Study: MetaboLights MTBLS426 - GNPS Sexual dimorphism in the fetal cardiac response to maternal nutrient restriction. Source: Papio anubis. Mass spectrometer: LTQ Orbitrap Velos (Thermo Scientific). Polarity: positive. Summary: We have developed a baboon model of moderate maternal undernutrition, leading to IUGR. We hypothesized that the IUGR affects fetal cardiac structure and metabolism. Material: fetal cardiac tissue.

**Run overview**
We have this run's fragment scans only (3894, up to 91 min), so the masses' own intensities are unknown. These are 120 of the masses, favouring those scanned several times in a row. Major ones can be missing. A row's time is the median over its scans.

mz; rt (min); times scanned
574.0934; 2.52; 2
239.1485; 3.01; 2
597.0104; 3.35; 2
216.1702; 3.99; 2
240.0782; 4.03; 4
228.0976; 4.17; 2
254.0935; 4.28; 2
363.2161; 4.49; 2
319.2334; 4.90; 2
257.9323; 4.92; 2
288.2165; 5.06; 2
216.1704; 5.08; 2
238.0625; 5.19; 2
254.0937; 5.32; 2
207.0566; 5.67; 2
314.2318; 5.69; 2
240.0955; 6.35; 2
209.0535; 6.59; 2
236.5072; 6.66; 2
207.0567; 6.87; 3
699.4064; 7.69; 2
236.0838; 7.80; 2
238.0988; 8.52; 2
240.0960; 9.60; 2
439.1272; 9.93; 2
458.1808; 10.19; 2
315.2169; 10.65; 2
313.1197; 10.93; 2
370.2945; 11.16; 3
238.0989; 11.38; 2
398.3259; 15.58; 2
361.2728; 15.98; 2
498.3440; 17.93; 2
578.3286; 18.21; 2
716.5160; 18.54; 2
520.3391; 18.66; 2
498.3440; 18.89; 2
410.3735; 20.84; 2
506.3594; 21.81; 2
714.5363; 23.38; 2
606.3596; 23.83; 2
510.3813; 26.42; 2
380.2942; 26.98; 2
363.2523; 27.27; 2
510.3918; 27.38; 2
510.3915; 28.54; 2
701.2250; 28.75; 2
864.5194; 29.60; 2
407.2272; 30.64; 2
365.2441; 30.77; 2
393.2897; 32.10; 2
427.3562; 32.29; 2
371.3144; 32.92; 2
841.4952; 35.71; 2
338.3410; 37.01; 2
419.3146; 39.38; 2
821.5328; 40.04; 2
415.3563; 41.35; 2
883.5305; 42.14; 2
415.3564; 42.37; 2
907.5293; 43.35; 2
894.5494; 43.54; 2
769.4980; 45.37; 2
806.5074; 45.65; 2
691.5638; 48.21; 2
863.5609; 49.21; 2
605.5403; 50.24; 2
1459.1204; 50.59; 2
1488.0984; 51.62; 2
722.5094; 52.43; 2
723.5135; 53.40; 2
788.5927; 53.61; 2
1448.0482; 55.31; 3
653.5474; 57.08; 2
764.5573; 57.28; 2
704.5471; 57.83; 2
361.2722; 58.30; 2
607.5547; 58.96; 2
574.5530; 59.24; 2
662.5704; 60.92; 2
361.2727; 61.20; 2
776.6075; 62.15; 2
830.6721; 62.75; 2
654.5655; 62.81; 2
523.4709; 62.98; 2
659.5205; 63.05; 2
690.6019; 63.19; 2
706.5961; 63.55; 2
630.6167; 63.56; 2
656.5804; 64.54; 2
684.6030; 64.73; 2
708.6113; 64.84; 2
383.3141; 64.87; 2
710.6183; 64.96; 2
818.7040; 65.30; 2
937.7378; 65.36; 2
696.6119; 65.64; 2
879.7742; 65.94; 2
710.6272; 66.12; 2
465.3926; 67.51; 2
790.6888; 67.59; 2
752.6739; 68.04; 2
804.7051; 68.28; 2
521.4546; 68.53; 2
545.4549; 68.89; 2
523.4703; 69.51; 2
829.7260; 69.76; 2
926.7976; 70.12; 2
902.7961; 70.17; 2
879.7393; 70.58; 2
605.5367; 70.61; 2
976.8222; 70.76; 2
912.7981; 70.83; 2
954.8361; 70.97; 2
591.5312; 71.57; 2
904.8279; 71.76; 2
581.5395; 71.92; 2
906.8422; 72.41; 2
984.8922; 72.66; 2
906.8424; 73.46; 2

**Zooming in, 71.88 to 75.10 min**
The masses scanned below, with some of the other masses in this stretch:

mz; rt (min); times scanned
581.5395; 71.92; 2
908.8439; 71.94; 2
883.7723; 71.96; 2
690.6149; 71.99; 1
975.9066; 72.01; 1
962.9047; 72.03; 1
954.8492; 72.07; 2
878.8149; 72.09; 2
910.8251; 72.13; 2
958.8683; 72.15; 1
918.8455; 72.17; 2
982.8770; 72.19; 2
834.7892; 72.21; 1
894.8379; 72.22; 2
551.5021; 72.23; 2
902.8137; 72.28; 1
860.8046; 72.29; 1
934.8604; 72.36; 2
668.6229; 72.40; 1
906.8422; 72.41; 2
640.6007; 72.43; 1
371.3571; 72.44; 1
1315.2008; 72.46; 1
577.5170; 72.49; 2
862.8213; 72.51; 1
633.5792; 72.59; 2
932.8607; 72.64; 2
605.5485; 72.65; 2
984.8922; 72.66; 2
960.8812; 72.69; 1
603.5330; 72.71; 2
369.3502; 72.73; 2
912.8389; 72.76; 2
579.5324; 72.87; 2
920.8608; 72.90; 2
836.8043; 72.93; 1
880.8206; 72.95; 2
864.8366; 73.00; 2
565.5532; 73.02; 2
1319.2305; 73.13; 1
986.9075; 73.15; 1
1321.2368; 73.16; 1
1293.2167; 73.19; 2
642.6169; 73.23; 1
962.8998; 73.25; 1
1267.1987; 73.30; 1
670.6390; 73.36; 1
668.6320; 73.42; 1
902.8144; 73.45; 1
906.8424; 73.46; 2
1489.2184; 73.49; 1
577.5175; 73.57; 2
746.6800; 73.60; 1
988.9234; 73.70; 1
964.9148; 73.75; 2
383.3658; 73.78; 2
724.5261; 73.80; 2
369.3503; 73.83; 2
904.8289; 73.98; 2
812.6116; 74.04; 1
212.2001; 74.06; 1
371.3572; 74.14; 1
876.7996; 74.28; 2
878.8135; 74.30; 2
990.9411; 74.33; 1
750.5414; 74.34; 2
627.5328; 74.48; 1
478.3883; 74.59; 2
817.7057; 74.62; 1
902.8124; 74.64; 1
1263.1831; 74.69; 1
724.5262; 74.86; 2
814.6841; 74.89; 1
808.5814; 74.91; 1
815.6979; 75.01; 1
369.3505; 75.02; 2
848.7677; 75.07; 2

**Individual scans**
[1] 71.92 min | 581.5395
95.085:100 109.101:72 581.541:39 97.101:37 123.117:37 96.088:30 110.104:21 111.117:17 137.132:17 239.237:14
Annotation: Tentative composition C37H71O4+. The selected precursor is its M+2 isotope peak. (p = 0.54)

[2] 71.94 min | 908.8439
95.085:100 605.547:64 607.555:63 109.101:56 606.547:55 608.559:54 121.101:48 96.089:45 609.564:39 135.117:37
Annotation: Small ions: 135.117 C10H15+, 121.101 C9H13+, 109.101 C8H13+, 95.085 C7H11+. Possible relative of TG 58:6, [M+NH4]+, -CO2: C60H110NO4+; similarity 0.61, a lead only.

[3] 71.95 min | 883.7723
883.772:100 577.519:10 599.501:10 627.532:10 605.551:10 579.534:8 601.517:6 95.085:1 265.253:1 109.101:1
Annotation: C55H104NaO6+; most likely C55H104O6 as [M+Na]+. No structure assigned. (p = 0.97). Class: Glycerolipids.
Assigned peaks:
  883.772: C55H104NaO6+ (precursor)
  627.532: C39H72NaO4+
  605.551: C39H73O4+
  599.501: C37H68NaO4+
  265.253: C18H33O+
  109.101: C8H13+
  95.085: C7H11+

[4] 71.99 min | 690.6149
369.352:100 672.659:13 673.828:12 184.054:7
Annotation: cholesteryl ester; CE 20:4; C47H76O2; [M+NH4]+.
Assigned peaks:
  369.352: C27H45+

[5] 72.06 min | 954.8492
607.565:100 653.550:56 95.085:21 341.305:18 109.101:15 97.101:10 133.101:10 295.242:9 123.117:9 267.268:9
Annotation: Lipid: TG 58:5 (C61H108O6, [M+NH4]+).
Assigned peaks:
  653.550: C43H73O4+
  607.565: C39H75O4+
  341.305: C21H41O3+
  295.242: C22H31+
  267.268: C18H35O+
  133.101: C10H13+
  123.117: C9H15+
  109.101: C8H13+
  97.101: C7H13+
  95.085: C7H11+

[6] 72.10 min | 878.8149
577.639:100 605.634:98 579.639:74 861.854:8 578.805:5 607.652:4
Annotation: Tentative composition C55H108NO6+. This scan alone may not settle the call.

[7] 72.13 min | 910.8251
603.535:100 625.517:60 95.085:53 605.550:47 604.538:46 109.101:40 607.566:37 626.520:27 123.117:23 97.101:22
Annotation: Small ions: 123.117 C9H15+, 109.101 C8H13+, 97.101 C7H13+, 95.085 C7H11+.

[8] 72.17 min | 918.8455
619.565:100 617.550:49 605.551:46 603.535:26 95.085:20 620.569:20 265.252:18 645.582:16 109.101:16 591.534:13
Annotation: [M+NH4]+ of TG 55:2, C58H108O6 (rule-based lipid annotation).
Assigned peaks:
  645.582: C42H77O4+
  619.565: C40H75O4+
  617.550: C40H73O4+
  605.551: C39H73O4+
  603.535: C39H71O4+
  591.534: C38H71O4+
  265.252: C18H33O+
  109.101: C8H13+
  95.085: C7H11+

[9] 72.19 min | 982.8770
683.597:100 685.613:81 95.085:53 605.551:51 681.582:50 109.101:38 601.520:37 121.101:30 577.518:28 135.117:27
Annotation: [M+NH4]+ of TG 60:5, C63H112O6 (rule-based lipid annotation). Only the total of carbons and double bonds is known.
Assigned peaks:
  685.613: C45H81O4+
  683.597: C45H79O4+
  681.582: C45H77O4+
  605.551: C39H73O4+
  601.520: C39H69O4+
  577.518: C37H69O4+
  135.117: C10H15+
  121.101: C9H13+
  109.101: C8H13+
  95.085: C7H11+

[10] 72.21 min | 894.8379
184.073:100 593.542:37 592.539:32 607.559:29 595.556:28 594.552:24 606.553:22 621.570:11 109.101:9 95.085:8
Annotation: Small ions: 109.101 C8H13+, 95.085 C7H11+.

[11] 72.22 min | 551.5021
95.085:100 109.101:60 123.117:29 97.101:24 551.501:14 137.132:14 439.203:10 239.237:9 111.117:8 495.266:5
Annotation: The ion is C35H67O4+. (p = 1.00). Class: Glycerolipids.
Assigned peaks:
  551.501: C35H67O4+ (precursor)
  239.237: C16H31O+
  137.132: C10H17+
  123.117: C9H15+
  111.117: C8H15+
  109.101: C8H13+
  97.101: C7H13+
  95.085: C7H11+

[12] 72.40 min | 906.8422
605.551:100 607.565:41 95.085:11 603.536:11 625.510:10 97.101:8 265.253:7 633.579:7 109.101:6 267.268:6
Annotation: Level 3: TG 54:1 | C57H108O6 | [M+NH4]+.
Assigned peaks:
  633.579: C41H77O4+
  607.565: C39H75O4+
  605.551: C39H73O4+
  267.268: C18H35O+
  265.253: C18H33O+
  109.101: C8H13+
  97.101: C7H13+
  95.085: C7H11+

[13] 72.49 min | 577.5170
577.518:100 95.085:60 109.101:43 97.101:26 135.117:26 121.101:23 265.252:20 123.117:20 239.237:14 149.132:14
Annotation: The ion is C37H69O4+. (p = 1.00).
Assigned peaks:
  577.518: C37H69O4+ (precursor)
  265.252: C18H33O+
  239.237: C16H31O+
  149.132: C11H17+
  135.117: C10H15+
  123.117: C9H15+
  121.101: C9H13+
  109.101: C8H13+
  97.101: C7H13+
  95.085: C7H11+

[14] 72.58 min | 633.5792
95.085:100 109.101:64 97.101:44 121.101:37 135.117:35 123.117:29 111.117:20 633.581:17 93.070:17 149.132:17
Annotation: Tentative composition C41H77O4+. (p = 0.81).
Assigned peaks:
  633.581: C41H77O4+ (precursor)
  149.132: C11H17+
  135.117: C10H15+
  123.117: C9H15+
  121.101: C9H13+
  111.117: C8H15+
  109.101: C8H13+
  97.101: C7H13+
  95.085: C7H11+
  93.070: C7H9+

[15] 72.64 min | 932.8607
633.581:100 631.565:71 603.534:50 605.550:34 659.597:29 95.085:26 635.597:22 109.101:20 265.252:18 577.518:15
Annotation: Lipid: TG 56:2 (C59H110O6, [M+NH4]+).
Assigned peaks:
  659.597: C43H79O4+
  635.597: C41H79O4+
  633.581: C41H77O4+
  631.565: C41H75O4+
  605.550: C39H73O4+
  603.534: C39H71O4+
  577.518: C37H69O4+
  265.252: C18H33O+
  109.101: C8H13+
  95.085: C7H11+

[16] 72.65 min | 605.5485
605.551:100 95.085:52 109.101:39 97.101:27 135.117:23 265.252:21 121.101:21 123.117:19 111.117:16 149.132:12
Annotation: The ion is C39H73O4+. (p = 0.96). Class: Glycerolipids.
Assigned peaks:
  605.551: C39H73O4+ (precursor)
  265.252: C18H33O+
  149.132: C11H17+
  135.117: C10H15+
  123.117: C9H15+
  121.101: C9H13+
  111.117: C8H15+
  109.101: C8H13+
  97.101: C7H13+
  95.085: C7H11+

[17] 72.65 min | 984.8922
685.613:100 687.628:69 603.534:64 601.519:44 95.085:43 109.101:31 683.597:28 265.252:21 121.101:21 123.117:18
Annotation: triacylglycerol; TG 60:4; C63H114O6; [M+NH4]+.
Assigned peaks:
  687.628: C45H83O4+
  685.613: C45H81O4+
  683.597: C45H79O4+
  603.534: C39H71O4+
  601.519: C39H69O4+
  265.252: C18H33O+
  123.117: C9H15+
  121.101: C9H13+
  109.101: C8H13+
  95.085: C7H11+

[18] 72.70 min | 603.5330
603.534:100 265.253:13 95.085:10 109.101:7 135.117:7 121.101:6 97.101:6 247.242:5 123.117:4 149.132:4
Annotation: The ion is C39H71O4+. (p = 1.00).
Assigned peaks:
  603.534: C39H71O4+ (precursor)
  265.253: C18H33O+
  247.242: C18H31+
  149.132: C11H17+
  135.117: C10H15+
  123.117: C9H15+
  121.101: C9H13+
  109.101: C8H13+
  97.101: C7H13+
  95.085: C7H11+

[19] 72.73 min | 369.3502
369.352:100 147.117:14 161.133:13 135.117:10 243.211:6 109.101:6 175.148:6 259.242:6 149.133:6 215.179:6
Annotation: The ion is C27H45+. (p = 1.00). Class: Steroids and steroid derivatives.
Assigned peaks:
  369.352: C27H45+ (precursor)
  259.242: C19H31+ (C8H14 lost)
  243.211: C18H27+ (C9H18 lost)
  215.179: C16H23+ (C11H22 lost)
  175.148: C13H19+ (C14H26 lost)
  161.133: C12H17+
  149.133: C11H17+
  147.117: C11H15+
  135.117: C10H15+
  109.101: C8H13+

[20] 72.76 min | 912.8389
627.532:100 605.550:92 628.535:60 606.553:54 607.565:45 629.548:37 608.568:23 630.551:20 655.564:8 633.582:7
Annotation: Tentative composition C59H110NO5+. This scan alone may not settle the call. (p = 0.71).
Assigned peaks:
  655.564: C43H75O4+
  633.582: C41H77O4+
  629.548: C41H73O4+
  627.532: C41H71O4+
  607.565: C39H75O4+
  605.550: C39H73O4+

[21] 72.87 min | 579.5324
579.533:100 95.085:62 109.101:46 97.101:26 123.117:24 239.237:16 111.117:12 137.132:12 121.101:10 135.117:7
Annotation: Tentative composition C37H71O4+.
Assigned peaks:
  579.533: C37H71O4+ (precursor)
  239.237: C16H31O+
  137.132: C10H17+
  135.117: C10H15+
  123.117: C9H15+
  121.101: C9H13+
  111.117: C8H15+
  109.101: C8H13+
  97.101: C7H13+
  95.085: C7H11+

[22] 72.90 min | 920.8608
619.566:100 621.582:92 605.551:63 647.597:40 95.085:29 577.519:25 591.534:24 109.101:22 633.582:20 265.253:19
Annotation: [M+NH4]+ of TG 55:1, C58H110O6 (rule-based lipid annotation). Sum composition; the individual chains are not resolved.
Assigned peaks:
  647.597: C42H79O4+
  633.582: C41H77O4+
  621.582: C40H77O4+
  619.566: C40H75O4+
  605.551: C39H73O4+
  591.534: C38H71O4+
  577.519: C37H69O4+
  265.253: C18H33O+
  109.101: C8H13+
  95.085: C7H11+

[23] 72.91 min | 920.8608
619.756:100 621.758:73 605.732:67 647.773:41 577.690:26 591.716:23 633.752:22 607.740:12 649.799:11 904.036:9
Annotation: Tentative composition C58H114NO6+.

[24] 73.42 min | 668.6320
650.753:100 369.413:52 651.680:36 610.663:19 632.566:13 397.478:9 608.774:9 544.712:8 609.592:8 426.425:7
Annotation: Tentative composition C45H82NO2+. This ion alone may not settle the call. Some main peaks are unassigned, so the spectrum may be mixed.

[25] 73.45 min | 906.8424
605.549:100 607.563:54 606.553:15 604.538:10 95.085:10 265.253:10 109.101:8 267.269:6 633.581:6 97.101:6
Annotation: Lipid: TG 54:1 (C57H108O6, [M+NH4]+).
Assigned peaks:
  633.581: C41H77O4+
  607.563: C39H75O4+
  605.549: C39H73O4+
  267.269: C18H35O+
  265.253: C18H33O+
  109.101: C8H13+
  97.101: C7H13+
  95.085: C7H11+

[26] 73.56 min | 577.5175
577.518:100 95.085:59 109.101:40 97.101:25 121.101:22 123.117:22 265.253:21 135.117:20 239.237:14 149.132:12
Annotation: The ion is C37H69O4+. (p = 1.00). Class: Glycerolipids.
Assigned peaks:
  577.518: C37H69O4+ (precursor)
  265.253: C18H33O+
  239.237: C16H31O+
  149.132: C11H17+
  135.117: C10H15+
  123.117: C9H15+
  121.101: C9H13+
  109.101: C8H13+
  97.101: C7H13+
  95.085: C7H11+

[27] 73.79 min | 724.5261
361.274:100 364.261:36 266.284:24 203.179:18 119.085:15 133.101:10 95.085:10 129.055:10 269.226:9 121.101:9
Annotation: The ion is C41H75NO7P+. (p = 1.00).
Assigned peaks:
  364.261: C18H39NO4P+
  361.274: C23H37O3+
  269.226: C20H29+
  266.284: C18H36N+
  203.179: C15H23+
  133.101: C10H13+
  129.055: C6H9O3+
  121.101: C9H13+
  119.085: C9H11+
  95.085: C7H11+

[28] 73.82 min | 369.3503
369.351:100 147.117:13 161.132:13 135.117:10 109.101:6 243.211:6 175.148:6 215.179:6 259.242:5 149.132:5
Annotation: The ion is C27H45+. (p = 1.00). Class: Steroids and steroid derivatives.
Assigned peaks:
  369.351: C27H45+ (precursor)
  259.242: C19H31+ (C8H14 lost)
  243.211: C18H27+ (C9H18 lost)
  215.179: C16H23+ (C11H22 lost)
  175.148: C13H19+ (C14H26 lost)
  161.132: C12H17+
  149.132: C11H17+
  147.117: C11H15+
  135.117: C10H15+
  109.101: C8H13+

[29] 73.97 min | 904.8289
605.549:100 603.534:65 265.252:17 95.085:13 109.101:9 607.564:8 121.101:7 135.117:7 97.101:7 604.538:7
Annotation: triacylglycerol; TG 54:2; C57H106O6; [M+NH4]+.
Assigned peaks:
  607.564: C39H75O4+
  605.549: C39H73O4+
  603.534: C39H71O4+
  265.252: C18H33O+
  135.117: C10H15+
  121.101: C9H13+
  109.101: C8H13+
  97.101: C7H13+
  95.085: C7H11+

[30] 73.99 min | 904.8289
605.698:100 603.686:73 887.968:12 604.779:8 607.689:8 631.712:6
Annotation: Tentative composition C57H110NO6+.

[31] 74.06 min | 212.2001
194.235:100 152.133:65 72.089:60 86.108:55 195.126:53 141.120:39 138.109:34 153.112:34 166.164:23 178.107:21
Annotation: Tentative composition C13H26NO+. Some main peaks are unassigned, so the spectrum may be mixed.

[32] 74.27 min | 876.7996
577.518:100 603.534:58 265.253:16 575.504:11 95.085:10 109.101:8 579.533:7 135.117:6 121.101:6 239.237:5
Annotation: Lipid: TG 52:2 (C55H102O6, [M+NH4]+). Only the total of carbons and double bonds is known.
Assigned peaks:
  603.534: C39H71O4+
  579.533: C37H71O4+
  577.518: C37H69O4+
  575.504: C37H67O4+
  265.253: C18H33O+
  239.237: C16H31O+
  135.117: C10H15+
  121.101: C9H13+
  109.101: C8H13+
  95.085: C7H11+

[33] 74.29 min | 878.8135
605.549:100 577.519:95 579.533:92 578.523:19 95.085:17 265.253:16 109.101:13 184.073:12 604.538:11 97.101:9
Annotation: [M+NH4]+ of TG 52:1, C55H104O6 (rule-based lipid annotation).
Assigned peaks:
  605.549: C39H73O4+
  579.533: C37H71O4+
  577.519: C37H69O4+
  265.253: C18H33O+
  109.101: C8H13+
  97.101: C7H13+
  95.085: C7H11+

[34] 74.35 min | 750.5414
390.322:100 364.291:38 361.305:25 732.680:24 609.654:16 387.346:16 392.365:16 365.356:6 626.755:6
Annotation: The ion is C43H77NO7P+. This scan alone may not settle the call.

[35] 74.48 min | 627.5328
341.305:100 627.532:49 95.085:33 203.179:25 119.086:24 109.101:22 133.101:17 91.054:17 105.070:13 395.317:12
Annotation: C41H71O4+; most likely C41H72O5 as [M+H-H2O]+. No structure assigned. (p = 0.94). Class: Glycerolipids.
Assigned peaks:
  627.532: C41H71O4+ (precursor)
  395.317: C24H43O4+
  341.305: C21H41O3+
  203.179: C15H23+
  133.101: C10H13+
  119.086: C9H11+
  109.101: C8H13+
  105.070: C8H9+
  95.085: C7H11+
  91.054: C7H7+

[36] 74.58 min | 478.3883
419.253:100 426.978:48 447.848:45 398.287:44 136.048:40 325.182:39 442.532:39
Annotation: Tentative composition C29H52NO4+.

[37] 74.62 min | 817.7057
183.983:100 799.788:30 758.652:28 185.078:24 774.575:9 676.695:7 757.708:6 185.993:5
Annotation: Tentative composition C47H96N2O6P+. The selected precursor is its M+2 isotope peak.

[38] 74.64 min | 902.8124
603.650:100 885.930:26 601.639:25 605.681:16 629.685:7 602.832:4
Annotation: Tentative composition C57H108NO6+.

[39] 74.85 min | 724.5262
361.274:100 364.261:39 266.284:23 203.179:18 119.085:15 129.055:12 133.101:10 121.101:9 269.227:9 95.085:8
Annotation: The ion is C41H75NO7P+. (p = 1.00). Class: Glycerophospholipids.
Assigned peaks:
  364.261: C18H39NO4P+
  361.274: C23H37O3+
  269.227: C20H29+
  266.284: C18H36N+
  203.179: C15H23+
  133.101: C10H13+
  129.055: C6H9O3+
  121.101: C9H13+
  119.085: C9H11+
  95.085: C7H11+

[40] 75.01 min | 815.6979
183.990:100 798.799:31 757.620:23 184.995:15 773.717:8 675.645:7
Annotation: Tentative composition C47H96N2O6P+.

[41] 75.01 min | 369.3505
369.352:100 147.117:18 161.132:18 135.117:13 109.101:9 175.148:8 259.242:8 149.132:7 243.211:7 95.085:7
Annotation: The ion is C27H45+. (p = 1.00). Class: Steroids and steroid derivatives.
Assigned peaks:
  369.352: C27H45+ (precursor)
  259.242: C19H31+ (C8H14 lost)
  243.211: C18H27+ (C9H18 lost)
  175.148: C13H19+ (C14H26 lost)
  161.132: C12H17+
  149.132: C11H17+
  147.117: C11H15+
  135.117: C10H15+
  109.101: C8H13+
  95.085: C7H11+

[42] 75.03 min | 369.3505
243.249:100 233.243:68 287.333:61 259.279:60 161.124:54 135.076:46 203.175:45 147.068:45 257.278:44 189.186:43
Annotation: The ion is C27H45+. This scan alone may not settle the call. Some main peaks are unassigned, so the spectrum may be mixed.

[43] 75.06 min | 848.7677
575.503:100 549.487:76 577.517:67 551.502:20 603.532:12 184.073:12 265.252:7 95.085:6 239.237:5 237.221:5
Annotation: [M+NH4]+ of TG 50:2, C53H98O6 (rule-based lipid annotation).
Assigned peaks:
  603.532: C39H71O4+
  577.517: C37H69O4+
  575.503: C37H67O4+
  551.502: C35H67O4+
  549.487: C35H65O4+
  265.252: C18H33O+
  239.237: C16H31O+
  237.221: C16H29O+
  95.085: C7H11+

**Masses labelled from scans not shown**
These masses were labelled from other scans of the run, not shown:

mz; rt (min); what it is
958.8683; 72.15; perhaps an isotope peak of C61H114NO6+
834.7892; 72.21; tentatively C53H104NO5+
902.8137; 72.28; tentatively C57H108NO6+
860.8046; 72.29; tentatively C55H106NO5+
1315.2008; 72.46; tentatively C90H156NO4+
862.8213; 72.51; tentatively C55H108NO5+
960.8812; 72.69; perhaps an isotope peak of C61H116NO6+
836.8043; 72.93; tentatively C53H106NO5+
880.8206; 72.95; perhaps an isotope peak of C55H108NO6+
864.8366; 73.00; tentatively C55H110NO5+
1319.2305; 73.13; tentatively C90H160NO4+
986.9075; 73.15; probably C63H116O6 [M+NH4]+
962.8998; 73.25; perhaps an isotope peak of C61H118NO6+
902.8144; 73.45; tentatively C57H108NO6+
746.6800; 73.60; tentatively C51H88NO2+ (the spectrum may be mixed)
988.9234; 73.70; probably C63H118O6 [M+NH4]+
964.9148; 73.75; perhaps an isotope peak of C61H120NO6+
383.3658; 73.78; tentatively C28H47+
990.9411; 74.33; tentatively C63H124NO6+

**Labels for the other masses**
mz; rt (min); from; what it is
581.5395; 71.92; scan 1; perhaps an isotope peak of C37H71O4+
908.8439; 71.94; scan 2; no label
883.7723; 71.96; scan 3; probably C55H104O6 [M+Na]+
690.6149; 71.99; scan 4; CE 20:4, C47H76O2 [M+NH4]+
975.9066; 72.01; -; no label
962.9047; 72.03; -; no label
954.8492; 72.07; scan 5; TG 58:5, C61H108O6 [M+NH4]+
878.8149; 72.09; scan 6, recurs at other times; tentatively C55H108NO6+ (perhaps background, or a peak's tail)
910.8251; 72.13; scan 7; no label
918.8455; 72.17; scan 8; TG 55:2, C58H108O6 [M+NH4]+
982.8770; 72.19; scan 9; TG 60:5, C63H112O6 [M+NH4]+
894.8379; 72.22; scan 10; no label
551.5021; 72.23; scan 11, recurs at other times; C35H67O4+ (perhaps background, or a peak's tail)
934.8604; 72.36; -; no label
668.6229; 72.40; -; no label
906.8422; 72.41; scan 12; TG 54:1, C57H108O6 [M+NH4]+
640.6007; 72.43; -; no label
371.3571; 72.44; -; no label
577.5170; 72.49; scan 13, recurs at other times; C37H69O4+ (perhaps background, or a peak's tail)
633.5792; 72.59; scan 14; tentatively C41H77O4+
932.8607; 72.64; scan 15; TG 56:2, C59H110O6 [M+NH4]+
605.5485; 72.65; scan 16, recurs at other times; C39H73O4+ (perhaps background, or a peak's tail)
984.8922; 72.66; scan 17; TG 60:4, C63H114O6 [M+NH4]+
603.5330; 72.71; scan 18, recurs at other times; C39H71O4+ (perhaps background, or a peak's tail)
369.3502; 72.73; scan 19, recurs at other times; C27H45+ (perhaps background, or a peak's tail)
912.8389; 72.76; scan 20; tentatively C59H110NO5+
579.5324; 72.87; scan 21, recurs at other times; tentatively C37H71O4+ (perhaps background, or a peak's tail)
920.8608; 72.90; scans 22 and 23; TG 55:1, C58H110O6 [M+NH4]+
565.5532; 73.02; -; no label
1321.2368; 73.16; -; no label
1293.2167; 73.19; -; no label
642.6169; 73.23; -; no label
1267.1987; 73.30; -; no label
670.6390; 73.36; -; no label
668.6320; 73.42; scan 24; tentatively C45H82NO2+ (the spectrum may be mixed)
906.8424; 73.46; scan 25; TG 54:1, C57H108O6 [M+NH4]+
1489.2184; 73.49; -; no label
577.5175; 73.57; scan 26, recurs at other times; C37H69O4+ (perhaps background, or a peak's tail)
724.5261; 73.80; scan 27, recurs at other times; C41H75NO7P+ (perhaps background, or a peak's tail)
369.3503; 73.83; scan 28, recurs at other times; C27H45+ (perhaps background, or a peak's tail)
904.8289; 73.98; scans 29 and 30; TG 54:2, C57H106O6 [M+NH4]+
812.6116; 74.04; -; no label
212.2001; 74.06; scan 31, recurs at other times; tentatively C13H26NO+ (the spectrum may be mixed) (perhaps background, or a peak's tail)
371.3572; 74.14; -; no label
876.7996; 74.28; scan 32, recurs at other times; TG 52:2, C55H102O6 [M+NH4]+ (perhaps background, or a peak's tail)
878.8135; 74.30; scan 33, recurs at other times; TG 52:1, C55H104O6 [M+NH4]+ (perhaps background, or a peak's tail)
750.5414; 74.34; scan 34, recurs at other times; probably C43H77NO7P+ (perhaps background, or a peak's tail)
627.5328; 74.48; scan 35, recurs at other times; probably C41H72O5 [M+H-H2O]+ (perhaps background, or a peak's tail)
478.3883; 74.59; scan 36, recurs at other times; tentatively C29H52NO4+ (perhaps background, or a peak's tail)
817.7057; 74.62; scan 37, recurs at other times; perhaps an isotope peak of C47H96N2O6P+ (perhaps background, or a peak's tail)
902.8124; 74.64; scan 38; tentatively C57H108NO6+
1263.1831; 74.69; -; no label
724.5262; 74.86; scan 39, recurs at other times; C41H75NO7P+ (perhaps background, or a peak's tail)
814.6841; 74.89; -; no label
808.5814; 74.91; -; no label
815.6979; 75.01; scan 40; tentatively C47H96N2O6P+
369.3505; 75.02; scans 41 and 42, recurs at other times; C27H45+ (perhaps background, or a peak's tail)
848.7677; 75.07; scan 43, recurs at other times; TG 50:2, C53H98O6 [M+NH4]+ (perhaps background, or a peak's tail)